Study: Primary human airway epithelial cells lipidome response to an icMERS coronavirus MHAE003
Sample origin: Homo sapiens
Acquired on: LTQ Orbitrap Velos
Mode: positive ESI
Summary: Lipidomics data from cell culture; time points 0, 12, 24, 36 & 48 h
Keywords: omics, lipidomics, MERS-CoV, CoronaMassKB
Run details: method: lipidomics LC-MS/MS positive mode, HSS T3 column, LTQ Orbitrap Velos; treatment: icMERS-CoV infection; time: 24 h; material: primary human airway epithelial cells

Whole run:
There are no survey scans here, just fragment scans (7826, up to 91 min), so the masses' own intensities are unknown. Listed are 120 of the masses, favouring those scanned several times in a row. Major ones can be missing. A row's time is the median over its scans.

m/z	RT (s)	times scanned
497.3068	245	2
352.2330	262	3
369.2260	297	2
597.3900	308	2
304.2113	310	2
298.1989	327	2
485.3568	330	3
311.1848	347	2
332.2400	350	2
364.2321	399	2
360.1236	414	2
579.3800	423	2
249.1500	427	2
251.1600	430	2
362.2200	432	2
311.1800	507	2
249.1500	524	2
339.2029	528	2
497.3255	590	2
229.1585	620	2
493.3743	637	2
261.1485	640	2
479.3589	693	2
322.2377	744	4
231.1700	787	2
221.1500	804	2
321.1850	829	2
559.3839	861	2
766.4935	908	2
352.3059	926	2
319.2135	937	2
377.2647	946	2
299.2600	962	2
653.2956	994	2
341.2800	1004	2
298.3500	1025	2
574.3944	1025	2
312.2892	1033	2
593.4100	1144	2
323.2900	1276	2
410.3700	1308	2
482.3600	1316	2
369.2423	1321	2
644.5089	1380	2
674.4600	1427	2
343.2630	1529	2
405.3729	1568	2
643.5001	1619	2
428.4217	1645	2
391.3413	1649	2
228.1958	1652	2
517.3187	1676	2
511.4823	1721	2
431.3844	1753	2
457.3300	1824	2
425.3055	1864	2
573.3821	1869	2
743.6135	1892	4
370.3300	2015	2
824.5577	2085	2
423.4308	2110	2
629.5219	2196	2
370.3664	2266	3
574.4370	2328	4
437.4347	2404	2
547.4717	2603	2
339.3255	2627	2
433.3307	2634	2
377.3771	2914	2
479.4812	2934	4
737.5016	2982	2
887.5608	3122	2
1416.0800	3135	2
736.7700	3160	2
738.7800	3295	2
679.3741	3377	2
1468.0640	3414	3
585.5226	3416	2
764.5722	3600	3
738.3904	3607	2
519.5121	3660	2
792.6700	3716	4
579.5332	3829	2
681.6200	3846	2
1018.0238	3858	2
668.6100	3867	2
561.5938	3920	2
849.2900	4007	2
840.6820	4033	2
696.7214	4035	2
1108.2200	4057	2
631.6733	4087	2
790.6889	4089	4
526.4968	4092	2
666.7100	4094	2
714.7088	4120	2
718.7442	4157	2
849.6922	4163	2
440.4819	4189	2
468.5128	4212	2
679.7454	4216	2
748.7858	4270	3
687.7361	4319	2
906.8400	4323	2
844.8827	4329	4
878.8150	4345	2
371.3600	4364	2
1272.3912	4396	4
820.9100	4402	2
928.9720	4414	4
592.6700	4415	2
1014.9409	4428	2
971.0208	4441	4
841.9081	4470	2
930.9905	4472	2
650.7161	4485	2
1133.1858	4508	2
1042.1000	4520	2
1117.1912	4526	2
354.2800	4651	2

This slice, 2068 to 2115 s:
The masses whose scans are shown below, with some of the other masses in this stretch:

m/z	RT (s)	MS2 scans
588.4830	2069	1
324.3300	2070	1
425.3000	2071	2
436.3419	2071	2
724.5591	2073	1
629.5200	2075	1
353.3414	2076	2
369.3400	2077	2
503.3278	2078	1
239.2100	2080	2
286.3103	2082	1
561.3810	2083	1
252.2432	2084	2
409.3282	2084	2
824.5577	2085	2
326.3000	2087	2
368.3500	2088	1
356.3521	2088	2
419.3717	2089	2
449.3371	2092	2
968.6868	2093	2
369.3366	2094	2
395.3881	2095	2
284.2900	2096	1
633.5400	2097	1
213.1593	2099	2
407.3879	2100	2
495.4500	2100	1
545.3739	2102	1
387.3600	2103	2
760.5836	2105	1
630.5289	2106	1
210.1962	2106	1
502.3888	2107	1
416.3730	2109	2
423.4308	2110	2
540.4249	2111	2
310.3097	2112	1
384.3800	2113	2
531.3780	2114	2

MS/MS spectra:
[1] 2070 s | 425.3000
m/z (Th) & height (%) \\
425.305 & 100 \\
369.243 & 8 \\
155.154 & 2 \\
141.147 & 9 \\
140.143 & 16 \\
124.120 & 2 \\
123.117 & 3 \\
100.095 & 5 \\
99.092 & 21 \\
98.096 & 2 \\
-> Small ions: 155.154 C9H19N2+, 140.143 C9H18N+, 123.117 C9H15+, 99.092 C5H11N2+, 98.096 C6H12N+.

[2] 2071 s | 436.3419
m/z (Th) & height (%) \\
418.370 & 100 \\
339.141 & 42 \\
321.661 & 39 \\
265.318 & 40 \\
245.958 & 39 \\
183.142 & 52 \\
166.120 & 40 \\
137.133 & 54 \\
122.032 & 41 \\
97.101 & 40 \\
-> Best ion formula, uncertain: C26H46NO4+. This scan alone may not settle the call.

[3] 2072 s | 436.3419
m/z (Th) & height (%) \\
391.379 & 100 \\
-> Best ion formula, uncertain: C26H46NO4+. Some main peaks are unassigned, so the spectrum may be mixed.

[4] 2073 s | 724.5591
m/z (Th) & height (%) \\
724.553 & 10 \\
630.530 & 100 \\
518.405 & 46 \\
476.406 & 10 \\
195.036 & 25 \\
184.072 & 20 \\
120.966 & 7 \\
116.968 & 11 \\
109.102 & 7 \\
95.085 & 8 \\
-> Small ions: 109.102 C8H13+, 95.085 C7H11+.

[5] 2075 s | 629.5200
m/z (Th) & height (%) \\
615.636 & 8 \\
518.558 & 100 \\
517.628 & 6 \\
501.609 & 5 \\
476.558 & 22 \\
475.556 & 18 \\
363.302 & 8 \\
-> Reads as inorganic or metal-containing ion.

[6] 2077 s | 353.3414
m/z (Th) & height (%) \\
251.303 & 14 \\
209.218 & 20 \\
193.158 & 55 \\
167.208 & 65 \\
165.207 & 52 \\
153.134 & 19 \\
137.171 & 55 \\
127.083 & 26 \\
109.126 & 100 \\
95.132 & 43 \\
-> Ion formula C23H45O2+; adduct and structure open. This scan alone may not settle the call. Some main peaks are unassigned, so the spectrum may be mixed.

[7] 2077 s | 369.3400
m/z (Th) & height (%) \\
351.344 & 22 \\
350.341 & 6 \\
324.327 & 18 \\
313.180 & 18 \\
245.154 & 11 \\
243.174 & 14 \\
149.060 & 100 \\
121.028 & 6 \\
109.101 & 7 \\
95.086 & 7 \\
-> Small ions: 109.101 C8H13+, 95.086 C7H11+.

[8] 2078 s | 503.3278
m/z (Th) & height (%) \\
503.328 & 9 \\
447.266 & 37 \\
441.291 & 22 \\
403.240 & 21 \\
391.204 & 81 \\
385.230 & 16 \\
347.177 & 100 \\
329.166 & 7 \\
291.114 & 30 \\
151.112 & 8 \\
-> Ion C30H48O4P+, likely [M+H]+ of C30H47O4P; structure open. Class: Benzene and substituted derivatives.
Annotated peaks: m/z 503.328 C30H48O4P+ (precursor); m/z 447.266 C26H40O4P+ (C4H8 lost); m/z 403.240 C24H36O3P+; m/z 391.204 C22H32O4P+; m/z 347.177 C20H28O3P+; m/z 291.114 C16H20O3P+; m/z 151.112 C10H15O+
Possible structures for C30H47O4P [M+H]+ (probability): bis(2,4-ditert-butylphenyl) 2-hydroxyethyl phosphite, CC(C)(C)c1ccc(OP(OCCO)Oc2ccc(C(C)(C)C)cc2C(C)(C)C)c(C(C)(C)C)c1 (0.42); other (0.58)

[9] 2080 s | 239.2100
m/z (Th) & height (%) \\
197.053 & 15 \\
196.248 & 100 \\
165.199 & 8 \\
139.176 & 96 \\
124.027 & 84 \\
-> Ion formula C14H27N2O+; adduct and structure open. This scan alone may not settle the call. Some main peaks are unassigned, so the spectrum may be mixed.

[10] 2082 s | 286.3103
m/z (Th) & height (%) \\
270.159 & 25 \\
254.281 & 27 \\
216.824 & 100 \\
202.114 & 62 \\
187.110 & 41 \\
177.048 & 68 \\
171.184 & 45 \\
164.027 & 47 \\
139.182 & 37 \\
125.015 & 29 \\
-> Best ion formula, uncertain: C18H40NO+. This scan alone may not settle the call. Some main peaks are unassigned, so the spectrum may be mixed.

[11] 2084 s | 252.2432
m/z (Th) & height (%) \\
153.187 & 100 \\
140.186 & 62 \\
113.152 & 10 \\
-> Ion formula C15H30N3+; adduct and structure open. This scan alone may not settle the call. Some main peaks are unassigned, so the spectrum may be mixed.

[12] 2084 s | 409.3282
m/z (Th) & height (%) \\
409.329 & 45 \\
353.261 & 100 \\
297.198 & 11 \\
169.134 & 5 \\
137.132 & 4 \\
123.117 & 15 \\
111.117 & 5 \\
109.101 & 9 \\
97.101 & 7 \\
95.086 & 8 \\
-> Small ions: 123.117 C9H15+, 111.117 C8H15+, 109.101 C8H13+, 97.101 C7H13+, 95.086 C7H11+.

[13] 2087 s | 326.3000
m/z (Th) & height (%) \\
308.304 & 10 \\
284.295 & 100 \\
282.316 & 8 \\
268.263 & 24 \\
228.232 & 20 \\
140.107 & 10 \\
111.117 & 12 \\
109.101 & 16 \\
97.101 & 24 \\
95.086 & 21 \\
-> Small ions: 111.117 C8H15+, 109.101 C8H13+, 97.101 C7H13+, 95.086 C7H11+.

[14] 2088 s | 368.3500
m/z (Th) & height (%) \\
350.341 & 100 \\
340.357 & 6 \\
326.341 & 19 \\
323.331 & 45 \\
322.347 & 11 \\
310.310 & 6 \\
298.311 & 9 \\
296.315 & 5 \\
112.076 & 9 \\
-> Best ion formula, uncertain: C23H46NO2+. This scan alone may not settle the call.
Annotated peaks: m/z 350.341 C23H44NO+ (H2O lost); m/z 340.357 C22H46NO+ (CO lost); m/z 326.341 C21H44NO+ (C2H2O lost); m/z 323.331 C22H43O+ (CH3NO lost); m/z 322.347 C22H44N+ (CH2O2 lost); m/z 310.310 C20H40NO+ (C3H6O lost); m/z 298.311 C19H40NO+ (C4H6O lost)

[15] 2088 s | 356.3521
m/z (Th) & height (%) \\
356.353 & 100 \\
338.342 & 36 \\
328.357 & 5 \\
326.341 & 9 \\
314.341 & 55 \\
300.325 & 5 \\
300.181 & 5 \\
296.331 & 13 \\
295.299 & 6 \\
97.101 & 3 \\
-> Ion C22H46NO2+, likely [M+H]+ of C22H45NO2; structure open.
Annotated peaks: m/z 356.353 C22H46NO2+ (precursor); m/z 338.342 C22H44NO+ (H2O lost); m/z 328.357 C21H46NO+ (CO lost); m/z 326.341 C21H44NO+ (CH2O lost); m/z 314.341 C20H44NO+ (C2H2O lost); m/z 300.325 C19H42NO+ (C3H4O lost); m/z 296.331 C20H42N+ (C2H4O2 lost); m/z 295.299 C20H39O+ (C2H7NO lost); m/z 97.101 C7H13+

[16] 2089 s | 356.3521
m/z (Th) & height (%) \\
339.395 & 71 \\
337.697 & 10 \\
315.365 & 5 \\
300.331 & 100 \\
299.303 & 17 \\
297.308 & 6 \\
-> Best ion formula, uncertain: C22H46NO2+. Some main peaks are unassigned, so the spectrum may be mixed.

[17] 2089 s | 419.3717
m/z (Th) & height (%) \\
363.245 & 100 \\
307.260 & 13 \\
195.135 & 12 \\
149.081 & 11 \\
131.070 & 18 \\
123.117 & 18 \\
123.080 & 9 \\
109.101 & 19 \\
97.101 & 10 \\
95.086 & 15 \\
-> Ion C24H51O5+, likely [M+H]+ of C24H50O5; structure open.

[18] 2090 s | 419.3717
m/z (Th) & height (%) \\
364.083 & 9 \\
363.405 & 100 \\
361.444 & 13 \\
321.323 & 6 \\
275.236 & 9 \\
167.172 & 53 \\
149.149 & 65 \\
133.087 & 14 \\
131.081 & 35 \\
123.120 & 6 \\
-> Best ion formula, uncertain: C24H51O5+. This scan alone may not settle the call. Some main peaks are unassigned, so the spectrum may be mixed.

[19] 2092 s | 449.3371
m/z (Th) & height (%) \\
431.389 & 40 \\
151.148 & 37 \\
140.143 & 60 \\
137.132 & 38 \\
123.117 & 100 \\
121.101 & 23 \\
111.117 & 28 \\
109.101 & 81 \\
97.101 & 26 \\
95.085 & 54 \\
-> Candidate ion formulas, none certain: C26H45N2O4+, score 0.55. Top candidate: [M+H]+ of C26H44N2O4. Under C26H45N2O4+: peaks explained: 151.148 C11H19+, 140.143 C9H18N+, 137.132 C10H17+, 123.117 C9H15+, 121.101 C9H13+, 111.117 C8H15+, 109.101 C8H13+, 97.101 C7H13+, 95.085 C7H11+.

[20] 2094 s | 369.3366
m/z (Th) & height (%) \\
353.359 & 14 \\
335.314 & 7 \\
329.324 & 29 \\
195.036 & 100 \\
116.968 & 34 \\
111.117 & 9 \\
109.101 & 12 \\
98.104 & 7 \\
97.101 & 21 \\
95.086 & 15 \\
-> Small ions: 111.117 C8H15+, 109.101 C8H13+, 97.101 C7H13+, 95.086 C7H11+.

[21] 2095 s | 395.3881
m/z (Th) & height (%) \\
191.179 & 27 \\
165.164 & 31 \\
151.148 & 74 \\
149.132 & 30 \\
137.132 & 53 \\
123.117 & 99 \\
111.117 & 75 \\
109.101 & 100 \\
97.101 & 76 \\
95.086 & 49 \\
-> Ion C26H51O2+, likely [M+H]+ of C26H50O2; structure open.
Annotated peaks: m/z 191.179 C14H23+; m/z 165.164 C12H21+; m/z 151.148 C11H19+; m/z 149.132 C11H17+; m/z 137.132 C10H17+; m/z 123.117 C9H15+; m/z 111.117 C8H15+; m/z 109.101 C8H13+; m/z 97.101 C7H13+; m/z 95.086 C7H11+

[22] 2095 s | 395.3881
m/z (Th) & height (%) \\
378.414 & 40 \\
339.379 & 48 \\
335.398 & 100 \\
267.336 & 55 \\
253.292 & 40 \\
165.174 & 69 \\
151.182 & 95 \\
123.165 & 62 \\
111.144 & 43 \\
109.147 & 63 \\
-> Ion formula C26H51O2+; adduct and structure open. This scan alone may not settle the call. Some main peaks are unassigned, so the spectrum may be mixed.

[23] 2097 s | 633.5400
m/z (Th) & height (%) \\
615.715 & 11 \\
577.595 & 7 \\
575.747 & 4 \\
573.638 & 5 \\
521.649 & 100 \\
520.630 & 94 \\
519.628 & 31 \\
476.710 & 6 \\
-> Reads as inorganic or metal-containing ion.

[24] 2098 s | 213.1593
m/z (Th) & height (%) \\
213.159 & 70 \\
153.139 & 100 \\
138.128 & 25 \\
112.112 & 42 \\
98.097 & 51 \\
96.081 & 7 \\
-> Ion C11H21N2O2+, likely [M+H]+ of C11H20N2O2; structure open.
Annotated peaks: m/z 213.159 C11H21N2O2+ (precursor); m/z 153.139 C9H17N2+ (C2H4O2 lost); m/z 138.128 C9H16N+ (C2H5NO2 lost); m/z 112.112 C7H14N+; m/z 98.097 C6H12N+; m/z 96.081 C6H10N+

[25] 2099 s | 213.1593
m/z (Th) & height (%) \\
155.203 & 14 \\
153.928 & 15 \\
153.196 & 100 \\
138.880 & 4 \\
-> Best ion formula, uncertain: C11H21N2O2+. Some main peaks are unassigned, so the spectrum may be mixed.

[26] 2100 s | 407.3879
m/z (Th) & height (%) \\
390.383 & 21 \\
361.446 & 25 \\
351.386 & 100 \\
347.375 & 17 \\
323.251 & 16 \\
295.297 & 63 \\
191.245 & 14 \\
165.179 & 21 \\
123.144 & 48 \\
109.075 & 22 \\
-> Ion formula C27H51O2+; adduct and structure open. This scan alone may not settle the call.

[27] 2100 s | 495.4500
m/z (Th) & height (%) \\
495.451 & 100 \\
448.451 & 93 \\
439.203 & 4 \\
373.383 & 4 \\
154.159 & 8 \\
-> Candidate ion formulas, none certain: C30H59N2O3+, score 0.57. Under C30H59N2O3+: fragments: 373.383 C27H49+, 154.159 C10H20N+.

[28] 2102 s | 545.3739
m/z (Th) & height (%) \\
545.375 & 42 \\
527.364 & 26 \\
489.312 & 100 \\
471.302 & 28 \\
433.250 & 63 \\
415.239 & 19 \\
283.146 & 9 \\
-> Best ion formula, uncertain: C33H54O4P+.
Annotated peaks: m/z 545.375 C33H54O4P+ (precursor); m/z 527.364 C33H52O3P+ (H2O lost); m/z 489.312 C29H46O4P+ (C4H8 lost); m/z 471.302 C29H44O3P+ (C4H10O lost); m/z 433.250 C25H38O4P+; m/z 415.239 C25H36O3P+; m/z 283.146 C15H24O3P+

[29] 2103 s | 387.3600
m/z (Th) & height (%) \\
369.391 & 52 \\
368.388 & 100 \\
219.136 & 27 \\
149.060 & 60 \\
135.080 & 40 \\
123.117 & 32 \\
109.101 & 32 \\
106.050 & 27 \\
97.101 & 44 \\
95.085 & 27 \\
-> Small ions: 123.117 C9H15+, 109.101 C8H13+, 106.050 C3H8NO3+, 97.101 C7H13+, 95.085 C7H11+.

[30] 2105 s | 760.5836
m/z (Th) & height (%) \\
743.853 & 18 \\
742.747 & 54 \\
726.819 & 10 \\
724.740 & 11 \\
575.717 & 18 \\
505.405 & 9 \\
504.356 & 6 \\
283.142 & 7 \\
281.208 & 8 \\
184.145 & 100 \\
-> Ion formula C42H83NO8P+; adduct and structure open.

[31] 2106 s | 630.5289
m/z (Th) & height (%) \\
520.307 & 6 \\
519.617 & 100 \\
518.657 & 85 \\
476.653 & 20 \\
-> Reads as inorganic or metal-containing ion. This scan alone may not settle the call.

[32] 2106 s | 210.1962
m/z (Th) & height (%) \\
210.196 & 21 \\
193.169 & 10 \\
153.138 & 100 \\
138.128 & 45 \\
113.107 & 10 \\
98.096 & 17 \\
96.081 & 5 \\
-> Ion C12H24N3+, likely [M+H]+ of C12H23N3; structure open.
Annotated peaks: m/z 210.196 C12H24N3+ (precursor); m/z 193.169 C12H21N2+ (NH3 lost); m/z 153.138 C9H17N2+ (C3H7N lost); m/z 138.128 C9H16N+ (C3H8N2 lost); m/z 113.107 C6H13N2+ (C6H11N lost); m/z 98.096 C6H12N+; m/z 96.081 C6H10N+

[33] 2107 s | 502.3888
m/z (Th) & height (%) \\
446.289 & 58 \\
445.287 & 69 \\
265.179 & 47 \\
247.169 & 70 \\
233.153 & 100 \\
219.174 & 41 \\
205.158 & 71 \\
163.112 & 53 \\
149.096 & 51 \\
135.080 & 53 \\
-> Candidate ion formulas, none certain: C31H52NO4+, score 0.48.

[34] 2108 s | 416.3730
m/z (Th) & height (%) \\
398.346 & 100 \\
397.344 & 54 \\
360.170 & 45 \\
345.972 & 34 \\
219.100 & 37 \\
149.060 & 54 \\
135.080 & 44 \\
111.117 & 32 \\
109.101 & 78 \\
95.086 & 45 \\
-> Best ion formula, uncertain: C24H50NO4+. This scan alone may not settle the call.

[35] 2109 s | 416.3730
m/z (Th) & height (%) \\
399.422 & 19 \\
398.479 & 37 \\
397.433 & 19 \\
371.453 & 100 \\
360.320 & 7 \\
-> Best ion formula, uncertain: C24H50NO4+. This scan alone may not settle the call. Some main peaks are unassigned, so the spectrum may be mixed.

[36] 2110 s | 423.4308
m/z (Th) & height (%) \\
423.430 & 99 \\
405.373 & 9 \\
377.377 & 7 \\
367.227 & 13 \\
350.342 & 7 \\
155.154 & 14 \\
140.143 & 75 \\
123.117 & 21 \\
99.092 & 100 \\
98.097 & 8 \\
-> [M+H]+ of C27H54N2O; a weak lead is N-(2,2,6,6-tetramethylpiperidin-4-yl)octadecanamide, CCCCCCCCCCCCCCCCCC(=O)NC1CC(C)(C)NC(C)(C)C1 or something close to it.
Annotated peaks: m/z 423.430 C27H55N2O+ (precursor); m/z 377.377 C26H49O+ (CH6N2 lost); m/z 350.342 C23H44NO+ (C4H11N lost); m/z 155.154 C9H19N2+; m/z 140.143 C9H18N+; m/z 123.117 C9H15+; m/z 99.092 C5H11N2+; m/z 98.097 C6H12N+

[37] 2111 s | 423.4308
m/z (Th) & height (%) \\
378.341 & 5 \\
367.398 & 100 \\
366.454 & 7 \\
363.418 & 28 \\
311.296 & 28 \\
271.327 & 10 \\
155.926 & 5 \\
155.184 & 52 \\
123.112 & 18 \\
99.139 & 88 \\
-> Best ion formula, uncertain: C27H55N2O+. This scan alone may not settle the call. Some main peaks are unassigned, so the spectrum may be mixed.

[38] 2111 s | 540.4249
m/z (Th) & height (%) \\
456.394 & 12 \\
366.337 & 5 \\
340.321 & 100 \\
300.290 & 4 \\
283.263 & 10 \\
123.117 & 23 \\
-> Ion C31H58NO6+, likely [M+H]+ of C31H57NO6; structure open.
Annotated peaks: m/z 366.337 C23H44NO2+; m/z 340.321 C21H42NO2+; m/z 300.290 C18H38NO2+; m/z 283.263 C18H35O2+; m/z 123.117 C9H15+
Possible structures for C31H57NO6 [M+H]+ (probability): CCCCCCCCCCCCCCCC(=O)OCCN1C(C)(C)CC(OC(=O)CCC(=O)O)CC1(C)C (in silico) (0.22); other (0.78)

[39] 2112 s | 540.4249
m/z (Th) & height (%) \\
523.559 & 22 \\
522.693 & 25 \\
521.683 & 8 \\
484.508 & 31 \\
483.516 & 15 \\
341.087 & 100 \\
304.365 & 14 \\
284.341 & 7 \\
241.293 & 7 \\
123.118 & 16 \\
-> Ion formula C31H58NO6+; adduct and structure open. This scan alone may not settle the call.

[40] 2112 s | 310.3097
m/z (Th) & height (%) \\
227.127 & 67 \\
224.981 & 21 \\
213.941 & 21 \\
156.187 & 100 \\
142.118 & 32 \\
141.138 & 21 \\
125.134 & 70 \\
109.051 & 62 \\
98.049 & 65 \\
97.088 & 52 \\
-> Best ion formula, uncertain: C20H40NO+.

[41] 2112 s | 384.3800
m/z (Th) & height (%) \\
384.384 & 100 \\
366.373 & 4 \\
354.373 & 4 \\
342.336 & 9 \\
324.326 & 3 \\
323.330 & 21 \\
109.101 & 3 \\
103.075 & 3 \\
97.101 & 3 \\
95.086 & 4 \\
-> Best ion formula, uncertain: C24H50NO2+.
Annotated peaks: m/z 384.384 C24H50NO2+ (precursor); m/z 366.373 C24H48NO+ (H2O lost); m/z 354.373 C23H48NO+ (CH2O lost); m/z 342.336 C21H44NO2+ (C3H6 lost); m/z 324.326 C21H42NO+ (C3H8O lost); m/z 323.330 C22H43O+ (C2H7NO lost); m/z 109.101 C8H13+; m/z 103.075 C5H11O2+; m/z 97.101 C7H13+; m/z 95.086 C7H11+

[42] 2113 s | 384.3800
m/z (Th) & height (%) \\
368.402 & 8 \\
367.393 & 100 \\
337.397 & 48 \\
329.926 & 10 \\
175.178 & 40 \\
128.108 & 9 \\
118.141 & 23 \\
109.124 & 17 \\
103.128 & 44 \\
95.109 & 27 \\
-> Best ion formula, uncertain: C24H50NO2+. This scan alone may not settle the call. Some main peaks are unassigned, so the spectrum may be mixed.

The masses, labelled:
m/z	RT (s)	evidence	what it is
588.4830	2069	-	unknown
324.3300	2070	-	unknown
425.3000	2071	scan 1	unknown
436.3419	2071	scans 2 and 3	tentatively C26H46NO4+
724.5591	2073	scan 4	unknown
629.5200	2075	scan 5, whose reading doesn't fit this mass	unknown
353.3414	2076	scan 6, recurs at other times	probably C23H45O2+ (the spectrum may be mixed) (perhaps background, or a peak's tail)
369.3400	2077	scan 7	unknown
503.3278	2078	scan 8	probably C30H47O4P [M+H]+
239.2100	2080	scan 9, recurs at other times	probably C14H27N2O+ (the spectrum may be mixed) (perhaps background, or a peak's tail)
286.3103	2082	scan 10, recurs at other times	tentatively C18H40NO+ (the spectrum may be mixed) (perhaps background, or a peak's tail)
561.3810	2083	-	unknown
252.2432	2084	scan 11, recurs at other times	probably C15H30N3+ (the spectrum may be mixed) (perhaps background, or a peak's tail)
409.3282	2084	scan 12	unknown
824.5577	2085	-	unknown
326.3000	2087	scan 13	unknown
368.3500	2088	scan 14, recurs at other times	tentatively C23H46NO2+ (perhaps background, or a peak's tail)
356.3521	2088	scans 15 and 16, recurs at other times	probably C22H45NO2 [M+H]+ (perhaps background, or a peak's tail)
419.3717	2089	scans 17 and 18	probably C24H50O5 [M+H]+
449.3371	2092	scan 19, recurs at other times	unknown (perhaps background, or a peak's tail)
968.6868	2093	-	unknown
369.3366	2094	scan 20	unknown
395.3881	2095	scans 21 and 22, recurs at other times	probably C26H50O2 [M+H]+ (perhaps background, or a peak's tail)
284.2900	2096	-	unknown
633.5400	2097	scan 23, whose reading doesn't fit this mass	unknown
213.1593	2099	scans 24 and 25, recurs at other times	probably C11H20N2O2 [M+H]+ (perhaps background, or a peak's tail)
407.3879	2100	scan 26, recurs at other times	probably C27H51O2+ (perhaps background, or a peak's tail)
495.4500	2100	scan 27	unknown
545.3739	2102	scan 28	tentatively C33H54O4P+
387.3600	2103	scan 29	unknown
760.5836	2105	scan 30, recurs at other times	probably C42H83NO8P+ (perhaps background, or a peak's tail)
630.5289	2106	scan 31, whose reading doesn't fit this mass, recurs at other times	unknown (perhaps background, or a peak's tail)
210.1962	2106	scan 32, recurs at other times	probably C12H23N3 [M+H]+ (perhaps background, or a peak's tail)
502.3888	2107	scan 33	unknown
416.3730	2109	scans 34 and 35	tentatively C24H50NO4+
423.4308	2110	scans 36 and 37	tentatively N-(2,2,6,6-tetramethylpiperidin-4-yl)octadecanamide or an isomer, C27H54N2O [M+H]+, usually a lab contaminant
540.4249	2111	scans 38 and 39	probably C31H57NO6 [M+H]+
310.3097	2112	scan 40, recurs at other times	tentatively C20H40NO+ (perhaps background, or a peak's tail)
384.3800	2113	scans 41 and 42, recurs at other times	tentatively C24H50NO2+ (perhaps background, or a peak's tail)
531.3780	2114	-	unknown